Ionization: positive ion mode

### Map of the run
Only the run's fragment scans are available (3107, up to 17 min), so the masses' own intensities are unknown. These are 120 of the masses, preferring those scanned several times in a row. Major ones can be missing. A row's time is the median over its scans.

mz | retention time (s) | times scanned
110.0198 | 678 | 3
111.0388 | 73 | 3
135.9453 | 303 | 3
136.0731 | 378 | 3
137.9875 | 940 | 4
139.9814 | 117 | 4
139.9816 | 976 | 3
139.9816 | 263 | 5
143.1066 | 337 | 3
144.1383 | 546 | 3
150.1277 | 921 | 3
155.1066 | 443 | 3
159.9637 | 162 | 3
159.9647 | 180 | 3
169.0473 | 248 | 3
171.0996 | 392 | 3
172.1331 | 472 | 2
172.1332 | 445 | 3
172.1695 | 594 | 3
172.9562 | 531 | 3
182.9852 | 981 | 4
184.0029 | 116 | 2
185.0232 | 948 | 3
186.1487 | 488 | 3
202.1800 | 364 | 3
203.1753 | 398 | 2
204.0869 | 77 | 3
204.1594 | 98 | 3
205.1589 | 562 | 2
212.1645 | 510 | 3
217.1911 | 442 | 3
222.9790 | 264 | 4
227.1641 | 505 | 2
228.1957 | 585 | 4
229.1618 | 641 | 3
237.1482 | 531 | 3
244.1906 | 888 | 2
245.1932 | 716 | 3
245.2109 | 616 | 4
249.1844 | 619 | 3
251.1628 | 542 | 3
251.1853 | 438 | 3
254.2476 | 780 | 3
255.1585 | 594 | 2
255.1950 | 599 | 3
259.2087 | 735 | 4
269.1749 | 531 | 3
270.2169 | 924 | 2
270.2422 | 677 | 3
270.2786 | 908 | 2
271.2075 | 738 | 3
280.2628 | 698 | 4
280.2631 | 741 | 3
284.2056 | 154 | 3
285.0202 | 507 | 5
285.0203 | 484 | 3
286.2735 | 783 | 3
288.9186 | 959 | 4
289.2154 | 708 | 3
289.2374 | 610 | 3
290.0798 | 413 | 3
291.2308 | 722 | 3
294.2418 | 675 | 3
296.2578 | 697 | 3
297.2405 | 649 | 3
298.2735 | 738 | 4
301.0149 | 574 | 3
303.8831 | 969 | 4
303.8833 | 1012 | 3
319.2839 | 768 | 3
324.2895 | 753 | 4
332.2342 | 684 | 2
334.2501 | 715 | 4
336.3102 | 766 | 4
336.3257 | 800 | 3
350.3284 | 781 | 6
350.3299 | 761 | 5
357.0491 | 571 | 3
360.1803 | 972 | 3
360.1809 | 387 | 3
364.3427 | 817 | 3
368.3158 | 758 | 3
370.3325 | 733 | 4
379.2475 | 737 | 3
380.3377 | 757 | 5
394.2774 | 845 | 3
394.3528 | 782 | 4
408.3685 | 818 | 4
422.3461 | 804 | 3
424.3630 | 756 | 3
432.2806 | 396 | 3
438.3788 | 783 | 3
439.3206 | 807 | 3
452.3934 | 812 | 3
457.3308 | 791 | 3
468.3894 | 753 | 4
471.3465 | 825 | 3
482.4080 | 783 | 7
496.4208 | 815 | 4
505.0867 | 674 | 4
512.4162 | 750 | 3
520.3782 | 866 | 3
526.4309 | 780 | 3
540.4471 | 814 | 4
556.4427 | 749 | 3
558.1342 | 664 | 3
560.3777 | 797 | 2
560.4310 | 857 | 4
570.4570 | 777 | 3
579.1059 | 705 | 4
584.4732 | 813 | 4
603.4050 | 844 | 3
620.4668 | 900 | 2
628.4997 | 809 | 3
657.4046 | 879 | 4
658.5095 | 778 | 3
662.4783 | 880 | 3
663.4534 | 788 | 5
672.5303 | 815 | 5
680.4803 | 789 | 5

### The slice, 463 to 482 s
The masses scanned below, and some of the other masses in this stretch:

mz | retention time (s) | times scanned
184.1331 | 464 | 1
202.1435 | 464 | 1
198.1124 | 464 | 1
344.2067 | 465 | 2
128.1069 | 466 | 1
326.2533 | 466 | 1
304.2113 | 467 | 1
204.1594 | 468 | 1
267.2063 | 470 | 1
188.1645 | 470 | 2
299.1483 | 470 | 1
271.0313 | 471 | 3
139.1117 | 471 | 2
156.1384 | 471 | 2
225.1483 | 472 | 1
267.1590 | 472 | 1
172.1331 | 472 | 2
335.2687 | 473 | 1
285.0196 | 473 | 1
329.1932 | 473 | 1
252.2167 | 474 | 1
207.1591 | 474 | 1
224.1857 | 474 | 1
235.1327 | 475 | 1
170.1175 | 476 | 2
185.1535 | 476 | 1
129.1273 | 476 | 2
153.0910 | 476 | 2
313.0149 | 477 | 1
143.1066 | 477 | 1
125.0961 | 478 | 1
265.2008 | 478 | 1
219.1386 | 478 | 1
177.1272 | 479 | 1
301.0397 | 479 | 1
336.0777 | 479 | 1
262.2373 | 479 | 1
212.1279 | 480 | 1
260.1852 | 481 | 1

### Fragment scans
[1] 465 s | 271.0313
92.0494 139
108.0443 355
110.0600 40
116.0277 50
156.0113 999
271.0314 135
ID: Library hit: sulfamethizole; C9H10N4O2S2; [M+H]+; Cc1nnc(NS(=O)(=O)c2ccc(N)cc2)s1.
Assigned peaks: 92.0494 C6H6N+ (piece *c1ccc(N)cc1); 108.0443 C6H6NO+ (loss of C3H5N3OS2); 110.0600 C6H8NO+ (loss of C3H3N3OS2); 116.0277 C3H6N3S+ (loss of C6H5NO2S); 156.0113 C6H6NO2S+ (piece *S(=O)(=O)c1ccc(N)cc1); 271.0314 precursor

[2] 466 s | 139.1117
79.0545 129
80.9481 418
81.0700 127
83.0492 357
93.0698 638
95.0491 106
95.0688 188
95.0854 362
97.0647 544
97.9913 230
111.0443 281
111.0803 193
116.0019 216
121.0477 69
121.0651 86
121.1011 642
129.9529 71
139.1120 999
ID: Composition C9H15O+; not identified further.
Assigned peaks: 79.0545 C6H7+ (loss of C3H8O); 81.0700 C6H9+ (loss of C3H6O); 83.0492 C5H7O+ (loss of C4H8); 93.0698 C7H9+ (loss of C2H6O); 95.0491 C6H7O+ (loss of C3H8); 95.0854 C7H11+ (loss of C2H4O); 97.0647 C6H9O+ (loss of C3H6); 111.0803 C7H11O+ (loss of C2H4); 121.1011 C9H13+ (loss of H2O); 139.1120 precursor

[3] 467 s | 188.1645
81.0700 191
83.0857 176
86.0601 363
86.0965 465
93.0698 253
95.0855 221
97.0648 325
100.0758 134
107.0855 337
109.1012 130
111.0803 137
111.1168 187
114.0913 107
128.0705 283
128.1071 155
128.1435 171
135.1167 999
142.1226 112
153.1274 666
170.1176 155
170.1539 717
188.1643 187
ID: Composition C10H22NO2+; not identified further.
Assigned peaks: 81.0700 C6H9+; 83.0857 C6H11+ (loss of C4H11NO2); 86.0601 C4H8NO+ (loss of C6H14O); 86.0965 C5H12N+ (loss of C5H10O2); 93.0698 C7H9+; 95.0855 C7H11+; 97.0648 C6H9O+; 100.0758 C5H10NO+ (loss of C5H12O); 107.0855 C8H11+; 109.1012 C8H13+; 111.0803 C7H11O+; 111.1168 C8H15+ (loss of C2H7NO2); 114.0913 C6H12NO+ (loss of C4H10O); 128.1071 C7H14NO+ (loss of C3H8O); 128.1435 C8H18N+ (loss of C2H4O2); 135.1167 C10H15+ (loss of 2 H2O + NH3); 142.1226 C8H16NO+ (loss of C2H6O); 153.1274 C10H17O+ (loss of H2O + NH3); 170.1539 C10H20NO+ (loss of H2O); 188.1643 precursor

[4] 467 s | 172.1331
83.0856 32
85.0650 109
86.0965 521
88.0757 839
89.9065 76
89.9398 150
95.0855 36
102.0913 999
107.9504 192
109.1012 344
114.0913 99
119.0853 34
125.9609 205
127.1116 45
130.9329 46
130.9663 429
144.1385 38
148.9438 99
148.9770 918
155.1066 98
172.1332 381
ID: Composition C9H18NO2+; not identified further.
Assigned peaks: 85.0650 C5H9O+ (loss of C4H9NO); 109.1012 C8H13+ (loss of CH5NO2); 127.1116 C8H15O+ (loss of CH3NO); 155.1066 C9H15O2+ (loss of NH3); 172.1332 precursor

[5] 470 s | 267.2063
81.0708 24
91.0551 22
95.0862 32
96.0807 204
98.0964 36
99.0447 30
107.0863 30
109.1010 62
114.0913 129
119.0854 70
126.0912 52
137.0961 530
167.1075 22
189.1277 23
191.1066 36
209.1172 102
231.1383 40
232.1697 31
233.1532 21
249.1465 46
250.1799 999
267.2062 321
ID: Composition C15H27N2O2+; not identified further.
Assigned peaks: 96.0807 C6H10N+ (loss of C9H17NO2); 109.1010 C8H13+ (loss of C7H14N2O2); 114.0913 C6H12NO+ (loss of C9H15NO); 119.0854 C9H11+ (loss of C6H16N2O2); 126.0912 C7H12NO+ (loss of C8H15NO); 137.0961 C9H13O+ (loss of C6H14N2O); 250.1799 C15H24NO2+ (loss of NH3); 267.2062 precursor

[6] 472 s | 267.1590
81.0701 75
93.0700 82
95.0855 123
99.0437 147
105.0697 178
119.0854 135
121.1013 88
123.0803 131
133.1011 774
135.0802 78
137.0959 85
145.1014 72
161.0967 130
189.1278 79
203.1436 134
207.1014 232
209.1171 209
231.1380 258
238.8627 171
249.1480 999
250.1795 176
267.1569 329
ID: C15H23O4+; most likely C15H22O4 as [M+H]+. No structure assigned.
Assigned peaks: 81.0701 C6H9+ (loss of C9H14O4); 93.0700 C7H9+ (loss of C8H14O4); 95.0855 C7H11+ (loss of C8H12O4); 99.0437 C5H7O2+ (loss of C10H16O2); 105.0697 C8H9+ (loss of C7H14O4); 119.0854 C9H11+ (loss of C6H12O4); 121.1013 C9H13+ (loss of C6H10O4); 123.0803 C8H11O+ (loss of C7H12O3); 133.1011 C10H13+ (loss of C5H10O4); 135.0802 C9H11O+ (loss of C6H12O3); 137.0959 C9H13O+ (loss of C6H10O3); 145.1014 C11H13+ (loss of C4H10O4); 161.0967 C11H13O+ (loss of C4H10O3); 189.1278 C13H17O+ (loss of C2H6O3); 203.1436 C14H19O+ (loss of CH2O2 + H2O); 207.1014 C12H15O3+ (loss of C3H8O); 209.1171 C12H17O3+ (loss of C3H6O); 231.1380 C15H19O2+ (loss of 2 H2O); 249.1480 C15H21O3+ (loss of H2O); 267.1569 precursor

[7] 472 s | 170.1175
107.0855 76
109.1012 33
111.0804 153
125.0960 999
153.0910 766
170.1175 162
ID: Composition C9H16NO2+; not identified further.
Assigned peaks: 107.0855 C8H11+ (loss of CH5NO2); 111.0804 C7H11O+ (loss of C2H5NO); 125.0960 C8H13O+ (loss of CH3NO); 153.0910 C9H13O2+ (loss of NH3); 170.1175 precursor

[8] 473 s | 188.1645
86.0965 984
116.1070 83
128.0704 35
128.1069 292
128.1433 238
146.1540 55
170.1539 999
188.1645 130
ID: C10H22NO2+; most likely C10H21NO2 as [M+H]+. No structure assigned.
Assigned peaks: 86.0965 C5H12N+ (loss of C5H10O2); 116.1070 C6H14NO+ (loss of C4H8O); 128.1069 C7H14NO+ (loss of C3H8O); 128.1433 C8H18N+ (loss of C2H4O2); 146.1540 C8H20NO+ (loss of C2H2O); 170.1539 C10H20NO+ (loss of H2O); 188.1645 precursor
Ranked candidates for C10H21NO2 [M+H]+: CCCCN(CCC(C)O)C(C)=O (in silico): 0.21; something else: 0.79

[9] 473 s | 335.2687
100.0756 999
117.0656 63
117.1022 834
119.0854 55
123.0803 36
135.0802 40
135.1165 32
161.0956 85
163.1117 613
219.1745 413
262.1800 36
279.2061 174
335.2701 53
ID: Ion formula probably C20H35N2O2+.
Assigned peaks: 100.0756 C5H10NO+; 117.0656 C4H9N2O2+; 117.1022 C5H13N2O+; 119.0854 C9H11+; 135.0802 C9H11O+; 161.0956 C11H13O+ (loss of C9H22N2O); 163.1117 C11H15O+ (loss of C9H20N2O); 219.1745 C15H23O+ (loss of C5H12N2O); 279.2061 C16H27N2O2+ (loss of C4H8); 335.2701 precursor

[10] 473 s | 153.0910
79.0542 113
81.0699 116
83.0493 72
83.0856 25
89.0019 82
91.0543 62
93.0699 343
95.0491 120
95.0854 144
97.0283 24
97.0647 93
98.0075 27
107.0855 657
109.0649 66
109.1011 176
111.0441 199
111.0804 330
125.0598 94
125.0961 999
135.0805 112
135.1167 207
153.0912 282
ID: Composition C9H13O2+; not identified further.
Assigned peaks: 79.0542 C6H7+ (loss of C3H6O2); 81.0699 C6H9+ (loss of C3H4O2); 83.0493 C5H7O+ (loss of C4H6O); 91.0543 C7H7+ (loss of C2H6O2); 93.0699 C7H9+ (loss of C2H4O2); 95.0491 C6H7O+ (loss of C3H6O); 95.0854 C7H11+ (loss of C2H2O2); 97.0647 C6H9O+ (loss of C3H4O); 107.0855 C8H11+ (loss of CH2O2); 109.0649 C7H9O+ (loss of C2H4O); 109.1011 C8H13+ (loss of CO2); 111.0441 C6H7O2+ (loss of C3H6); 111.0804 C7H11O+ (loss of C2H2O); 125.0598 C7H9O2+ (loss of C2H4); 125.0961 C8H13O+ (loss of CO); 135.0805 C9H11O+ (loss of H2O); 153.0912 precursor

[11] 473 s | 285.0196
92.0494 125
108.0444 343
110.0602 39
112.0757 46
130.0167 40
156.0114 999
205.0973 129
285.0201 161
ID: Sulfachloropyridazine, C10H9ClN4O2S, [M+H]+, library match (level 2). SMILES Nc1ccc(S(=O)(=O)Nc2ccc(Cl)nn2)cc1.
Assigned peaks: 92.0494 C6H6N+ (piece *c1ccc(N)cc1); 108.0444 C6H6NO+ (loss of C4H4ClN3OS); 110.0602 C6H8NO+ (loss of C4H2ClN3OS); 130.0167 C4H5ClN3+ (piece *Nc1ccc(Cl)nn1); 156.0114 C6H6NO2S+ (piece *S(=O)(=O)c1ccc(N)cc1); 285.0201 precursor

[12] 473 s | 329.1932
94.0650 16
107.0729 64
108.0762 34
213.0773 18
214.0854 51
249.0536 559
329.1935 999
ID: Ion formula probably C15H30NaO6+. Another ion of the same compound would help confirm this.

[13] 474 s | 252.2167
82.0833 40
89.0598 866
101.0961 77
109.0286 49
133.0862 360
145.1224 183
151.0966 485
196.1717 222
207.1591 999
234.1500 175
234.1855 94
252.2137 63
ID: C12H30NO4+; most likely C12H26O4 as [M+NH4]+. No structure assigned.
Assigned peaks: 89.0598 C4H9O2+; 101.0961 C6H13O+; 133.0862 C6H13O3+; 151.0966 C6H15O4+ (loss of C6H15N); 207.1591 C10H23O4+ (loss of C2H7N)

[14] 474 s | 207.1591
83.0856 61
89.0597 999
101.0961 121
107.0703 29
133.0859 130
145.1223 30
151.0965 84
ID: Composition C10H23O4+; not identified further. Class: Organooxygen compounds.
Assigned peaks: 83.0856 C6H11+; 89.0597 C4H9O2+ (loss of C6H14O2); 101.0961 C6H13O+ (loss of C4H10O3); 133.0859 C6H13O3+ (loss of C4H10O); 151.0965 C6H15O4+ (loss of C4H8)

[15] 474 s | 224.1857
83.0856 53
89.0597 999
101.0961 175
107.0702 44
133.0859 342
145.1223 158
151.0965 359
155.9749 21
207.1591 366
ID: C10H22O4, seen as [M+NH4]+; assigned to Triethylene glycol monobutyl ether, CCCCOCCOCCOCCO.
Assigned peaks: 83.0856 C6H11+; 89.0597 C4H9O2+ (piece *CCOCCO); 101.0961 C6H13O+ (piece *CCOCCCC); 107.0702 C4H11O3+ (piece *OCCOCCO); 145.1223 C8H17O2+ (piece *CCOCCOCCCC); 151.0965 C6H15O4+ (piece *OCCOCCOCCO); 207.1591 C10H23O4+ (loss of NH3)
Ranked candidates for C10H22O4 [M+NH4]+: Triethylene glycol monobutyl ether, CCCCOCCOCCOCCO: 0.96; something else: 0.04

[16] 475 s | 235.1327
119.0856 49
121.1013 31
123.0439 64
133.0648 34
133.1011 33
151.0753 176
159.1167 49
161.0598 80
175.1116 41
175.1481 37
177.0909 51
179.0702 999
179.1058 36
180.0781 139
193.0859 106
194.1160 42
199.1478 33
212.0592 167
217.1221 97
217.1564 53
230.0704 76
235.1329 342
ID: Composition C14H19O3+; not identified further.
Assigned peaks: 119.0856 C9H11+ (loss of C5H8O3); 123.0439 C7H7O2+ (loss of C7H12O); 151.0753 C9H11O2+ (loss of C5H8O); 159.1167 C12H15+ (loss of C2H4O3); 161.0598 C10H9O2+ (loss of C4H10O); 175.1116 C12H15O+ (loss of C2H4O2); 177.0909 C11H13O2+ (loss of C3H6O); 179.0702 C10H11O3+ (loss of C4H8); 180.0781 C10H12O3+•; 193.0859 C11H13O3+ (loss of C3H6); 217.1221 C14H17O2+ (loss of H2O); 235.1329 precursor

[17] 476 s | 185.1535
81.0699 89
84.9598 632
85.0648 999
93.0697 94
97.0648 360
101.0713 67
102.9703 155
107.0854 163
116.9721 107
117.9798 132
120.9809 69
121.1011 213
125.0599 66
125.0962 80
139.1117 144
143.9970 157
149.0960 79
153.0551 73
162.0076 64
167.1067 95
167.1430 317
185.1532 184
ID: C11H21O2+; most likely C11H20O2 as [M+H]+. No structure assigned.
Assigned peaks: 81.0699 C6H9+ (loss of C5H12O2); 85.0648 C5H9O+ (loss of C6H12O); 93.0697 C7H9+; 97.0648 C6H9O+ (loss of C5H12O); 107.0854 C8H11+; 121.1011 C9H13+; 125.0962 C8H13O+ (loss of C3H8O); 139.1117 C9H15O+ (loss of C2H6O); 167.1430 C11H19O+ (loss of H2O); 185.1532 precursor

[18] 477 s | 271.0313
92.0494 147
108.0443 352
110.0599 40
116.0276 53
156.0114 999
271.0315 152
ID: C9H10N4O2S2, seen as [M+H]+. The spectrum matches sulfamethizole, Cc1nnc(NS(=O)(=O)c2ccc(N)cc2)s1 (MSI level 2).
Assigned peaks: 92.0494 C6H6N+ (piece *c1ccc(N)cc1); 108.0443 C6H6NO+ (loss of C3H5N3OS2); 110.0599 C6H8NO+ (loss of C3H3N3OS2); 116.0276 C3H6N3S+ (loss of C6H5NO2S); 156.0114 C6H6NO2S+ (piece *S(=O)(=O)c1ccc(N)cc1); 271.0315 precursor

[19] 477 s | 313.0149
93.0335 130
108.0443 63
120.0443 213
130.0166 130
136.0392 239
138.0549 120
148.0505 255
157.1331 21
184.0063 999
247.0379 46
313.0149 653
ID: C11H10ClN4O3S+; most likely C11H9ClN4O3S as [M+H]+. No structure assigned. Class: Benzene and substituted derivatives.
Assigned peaks: 93.0335 C6H5O+; 108.0443 C6H6NO+; 120.0443 C7H6NO+ (loss of C4H4ClN3O2S); 130.0166 C4H5ClN3+ (loss of C7H5NO3S); 136.0392 C7H6NO2+ (loss of C4H4ClN3OS); 138.0549 C7H8NO2+ (loss of C4H2ClN3OS); 148.0505 C7H6N3O+ (loss of C4H4ClNO2S); 184.0063 C7H6NO3S+ (loss of C4H4ClN3); 247.0379 C11H8ClN4O+ (loss of H2O2S); 313.0149 precursor
Ranked candidates for C11H9ClN4O3S [M+H]+: N-[4-[(6-chloropyridazin-3-yl)sulfamoyl]phenyl]formamide, O=CNc1ccc(S(=O)(=O)Nc2ccc(Cl)nn2)cc1 (in silico): 0.23; something else: 0.77

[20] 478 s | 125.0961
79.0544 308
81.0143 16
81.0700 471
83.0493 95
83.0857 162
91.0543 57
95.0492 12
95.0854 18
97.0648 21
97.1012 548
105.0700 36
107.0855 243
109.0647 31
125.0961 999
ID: Composition C8H13O+; not identified further.
Assigned peaks: 79.0544 C6H7+ (loss of C2H6O); 81.0700 C6H9+ (loss of C2H4O); 83.0493 C5H7O+ (loss of C3H6); 83.0857 C6H11+ (loss of C2H2O); 91.0543 C7H7+; 97.1012 C7H13+ (loss of CO); 107.0855 C8H11+ (loss of H2O); 109.0647 C7H9O+ (loss of CH4); 125.0961 precursor

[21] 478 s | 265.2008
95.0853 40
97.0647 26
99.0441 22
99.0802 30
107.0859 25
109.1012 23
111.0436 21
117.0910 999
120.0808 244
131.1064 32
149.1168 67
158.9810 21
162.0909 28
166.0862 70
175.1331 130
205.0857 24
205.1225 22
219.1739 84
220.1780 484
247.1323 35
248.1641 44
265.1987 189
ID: Low-mass fragments fit 149.1168 C7H17O3+, 120.0808 C8H10N+, 117.0910 C6H13O2+. Formula: undetermined. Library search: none.

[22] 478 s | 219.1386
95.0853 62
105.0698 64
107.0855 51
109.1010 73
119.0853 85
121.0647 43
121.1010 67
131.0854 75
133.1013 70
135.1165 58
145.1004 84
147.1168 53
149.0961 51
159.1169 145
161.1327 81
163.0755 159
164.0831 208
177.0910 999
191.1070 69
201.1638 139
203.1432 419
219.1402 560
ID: Composition C14H19O2+; not identified further.
Assigned peaks: 95.0853 C7H11+ (loss of C7H8O2); 105.0698 C8H9+ (loss of C6H10O2); 107.0855 C8H11+ (loss of C6H8O2); 109.1010 C8H13+ (loss of C6H6O2); 119.0853 C9H11+ (loss of C5H8O2); 121.0647 C8H9O+ (loss of C6H10O); 121.1010 C9H13+ (loss of C5H6O2); 131.0854 C10H11+ (loss of C4H8O2); 133.1013 C10H13+ (loss of C4H6O2); 135.1165 C10H15+ (loss of C4H4O2); 145.1004 C11H13+ (loss of C3H6O2); 147.1168 C11H15+ (loss of C3H4O2); 149.0961 C10H13O+ (loss of C4H6O); 159.1169 C12H15+ (loss of C2H4O2); 161.1327 C12H17+ (loss of C2H2O2); 163.0755 C10H11O2+ (loss of C4H8); 164.0831 C10H12O2+•; 177.0910 C11H13O2+ (loss of C3H6); 191.1070 C12H15O2+ (loss of C2H4); 219.1402 precursor
Ranked candidates for C14H18O2 [M+H]+: 2,2,7,7-tetramethyl-3,6-dihydrofuro[3,2-g][1]benzofuran, CC1(C)Cc2ccc3c(c2O1)OC(C)(C)C3: 0.12; 3,8-dimethyl-2,3,4,7,8,9-hexahydropyrano[2,3-g]chromene, CC1COc2cc3c(cc2C1)OCC(C)C3: 0.05; 2,2-dimethyl-7-(2-methylprop-2-enoxy)-3H-1-benzofuran, C=C(C)COc1cccc2c1OC(C)(C)C2: 0.04; something else: 0.79

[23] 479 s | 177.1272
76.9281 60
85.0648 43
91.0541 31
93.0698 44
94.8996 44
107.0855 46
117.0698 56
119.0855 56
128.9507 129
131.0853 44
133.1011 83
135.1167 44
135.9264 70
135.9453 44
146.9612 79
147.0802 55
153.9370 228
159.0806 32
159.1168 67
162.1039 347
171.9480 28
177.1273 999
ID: Composition C12H17O+; not identified further.
Assigned peaks: 85.0648 C5H9O+ (loss of C7H8); 91.0541 C7H7+ (loss of C5H10O); 93.0698 C7H9+ (loss of C5H8O); 107.0855 C8H11+ (loss of C4H6O); 117.0698 C9H9+ (loss of C3H8O); 119.0855 C9H11+ (loss of C3H6O); 131.0853 C10H11+ (loss of C2H6O); 133.1011 C10H13+ (loss of C2H4O); 135.1167 C10H15+ (loss of C2H2O); 147.0802 C10H11O+ (loss of C2H6); 159.1168 C12H15+ (loss of H2O); 162.1039 C11H14O+•; 177.1273 precursor
Ranked candidates for C12H16O [M+H]+: 4,7a-dimethyl-1-methylidene-2,3,6,7-tetrahydroinden-5-one, C=C1CCC2=C(C)C(=O)CCC12C: 0.08; 1,4a-dimethyl-5,6,7,8-tetrahydronaphthalen-2-one, CC1=C2CCCCC2(C)C=CC1=O: 0.06; 1-ethylidene-7a-methyl-2,3,6,7-tetrahydroinden-5-one, CC=C1CCC2=CC(=O)CCC12C: 0.03; something else: 0.83

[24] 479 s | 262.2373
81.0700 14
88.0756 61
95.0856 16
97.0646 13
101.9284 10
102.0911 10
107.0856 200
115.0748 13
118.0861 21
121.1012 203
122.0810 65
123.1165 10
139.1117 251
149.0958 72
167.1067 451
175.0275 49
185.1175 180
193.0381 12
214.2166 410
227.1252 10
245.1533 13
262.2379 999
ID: Ion formula probably C14H32NO3+.
Assigned peaks: 88.0756 C4H10NO+ (loss of C10H22O2); 107.0856 C8H11+; 118.0861 C5H12NO2+ (loss of C9H20O); 121.1012 C9H13+; 122.0810 C4H12NO3+ (loss of C10H20); 139.1117 C9H15O+; 214.2166 C13H28NO+ (loss of CH4O2); 262.2379 precursor
Ranked candidates for C14H32NO3 [M]+: CCCCCCCCCC[N+](O)(CCO)CCO (in silico): 0.11; CCCCCCCCCC[N+](CO)(CO)CCO (in silico): 0.03; something else: 0.86

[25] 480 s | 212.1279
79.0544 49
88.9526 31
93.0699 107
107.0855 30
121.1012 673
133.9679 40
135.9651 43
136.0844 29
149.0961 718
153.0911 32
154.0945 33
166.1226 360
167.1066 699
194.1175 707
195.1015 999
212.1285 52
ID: Composition C11H18NO3+; not identified further.
Assigned peaks: 79.0544 C6H7+ (loss of C5H11NO3); 93.0699 C7H9+ (loss of C4H9NO3); 121.1012 C9H13+ (loss of C2H5NO3); 149.0961 C10H13O+ (loss of CH5NO2); 166.1226 C10H16NO+ (loss of CH2O2); 167.1066 C10H15O2+ (loss of CH3NO); 194.1175 C11H16NO2+ (loss of H2O); 195.1015 C11H15O3+ (loss of NH3); 212.1285 precursor

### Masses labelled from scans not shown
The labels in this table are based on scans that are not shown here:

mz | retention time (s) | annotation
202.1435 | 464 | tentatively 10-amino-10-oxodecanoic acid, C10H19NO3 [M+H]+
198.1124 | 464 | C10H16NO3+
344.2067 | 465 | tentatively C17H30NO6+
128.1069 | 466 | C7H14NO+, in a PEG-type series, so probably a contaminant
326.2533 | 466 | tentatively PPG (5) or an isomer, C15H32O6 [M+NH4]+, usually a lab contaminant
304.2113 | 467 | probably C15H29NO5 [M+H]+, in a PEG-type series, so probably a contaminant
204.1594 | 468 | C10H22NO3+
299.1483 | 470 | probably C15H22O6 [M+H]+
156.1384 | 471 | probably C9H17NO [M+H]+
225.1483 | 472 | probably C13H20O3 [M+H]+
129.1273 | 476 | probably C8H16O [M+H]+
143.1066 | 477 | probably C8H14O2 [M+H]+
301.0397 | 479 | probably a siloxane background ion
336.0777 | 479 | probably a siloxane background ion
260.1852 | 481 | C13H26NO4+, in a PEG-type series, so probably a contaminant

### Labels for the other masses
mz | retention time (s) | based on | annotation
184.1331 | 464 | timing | probably [M+H-H2O]+ of the molecule that gives 202.1435 (tentatively 10-amino-10-oxodecanoic acid)
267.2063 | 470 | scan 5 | C15H27N2O2+
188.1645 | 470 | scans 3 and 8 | probably C10H21NO2 [M+H]+
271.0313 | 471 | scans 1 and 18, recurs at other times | putatively sulfamethizole, C9H10N4O2S2 [M+H]+, often an added standard (perhaps background, or a peak's tail)
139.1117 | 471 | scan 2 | C9H15O+
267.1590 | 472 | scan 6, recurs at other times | probably C15H22O4 [M+H]+ (perhaps background, or a peak's tail)
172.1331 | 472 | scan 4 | C9H18NO2+, in a PEG-type series, so probably a contaminant
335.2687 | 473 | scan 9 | tentatively C20H35N2O2+
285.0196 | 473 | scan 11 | putatively Sulfachloropyridazine, C10H9ClN4O2S [M+H]+, often an added standard
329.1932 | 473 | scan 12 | tentatively C15H30NaO6+
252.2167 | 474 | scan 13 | probably C12H26O4 [M+NH4]+
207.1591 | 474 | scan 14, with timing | probably [M+H]+ of the molecule that gives 224.1857 (Triethylene glycol monobutyl ether), usually a lab contaminant
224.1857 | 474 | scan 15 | Triethylene glycol monobutyl ether, C10H22O4 [M+NH4]+, usually a lab contaminant
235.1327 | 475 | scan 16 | C14H19O3+
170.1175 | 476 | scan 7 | C9H16NO2+
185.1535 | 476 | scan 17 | probably C11H20O2 [M+H]+
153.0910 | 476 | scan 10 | C9H13O2+
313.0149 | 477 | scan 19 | probably C11H9ClN4O3S [M+H]+
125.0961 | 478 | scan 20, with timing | probably [M+H-H2O]+ of the molecule that gives 143.1066 (C8H14O2)
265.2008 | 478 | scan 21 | no label
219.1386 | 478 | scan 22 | C14H19O2+
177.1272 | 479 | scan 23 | C12H17O+
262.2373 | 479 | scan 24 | tentatively C14H32NO3+
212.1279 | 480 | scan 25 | C11H18NO3+

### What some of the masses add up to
- At 464 s, 2 masses probably come from one molecule, tentatively 10-amino-10-oxodecanoic acid (C10H19NO3): 202.1435 [M+H]+ and 184.1331 [M+H-H2O]+.
- At 474 s, 2 masses probably come from one molecule, Triethylene glycol monobutyl ether (C10H22O4), usually a lab contaminant: 224.1857 [M+NH4]+ and 207.1591 [M+H]+.
- At 477 s, 2 masses probably come from one molecule, C8H14O2: 143.1066 [M+H]+ and 125.0961 [M+H-H2O]+.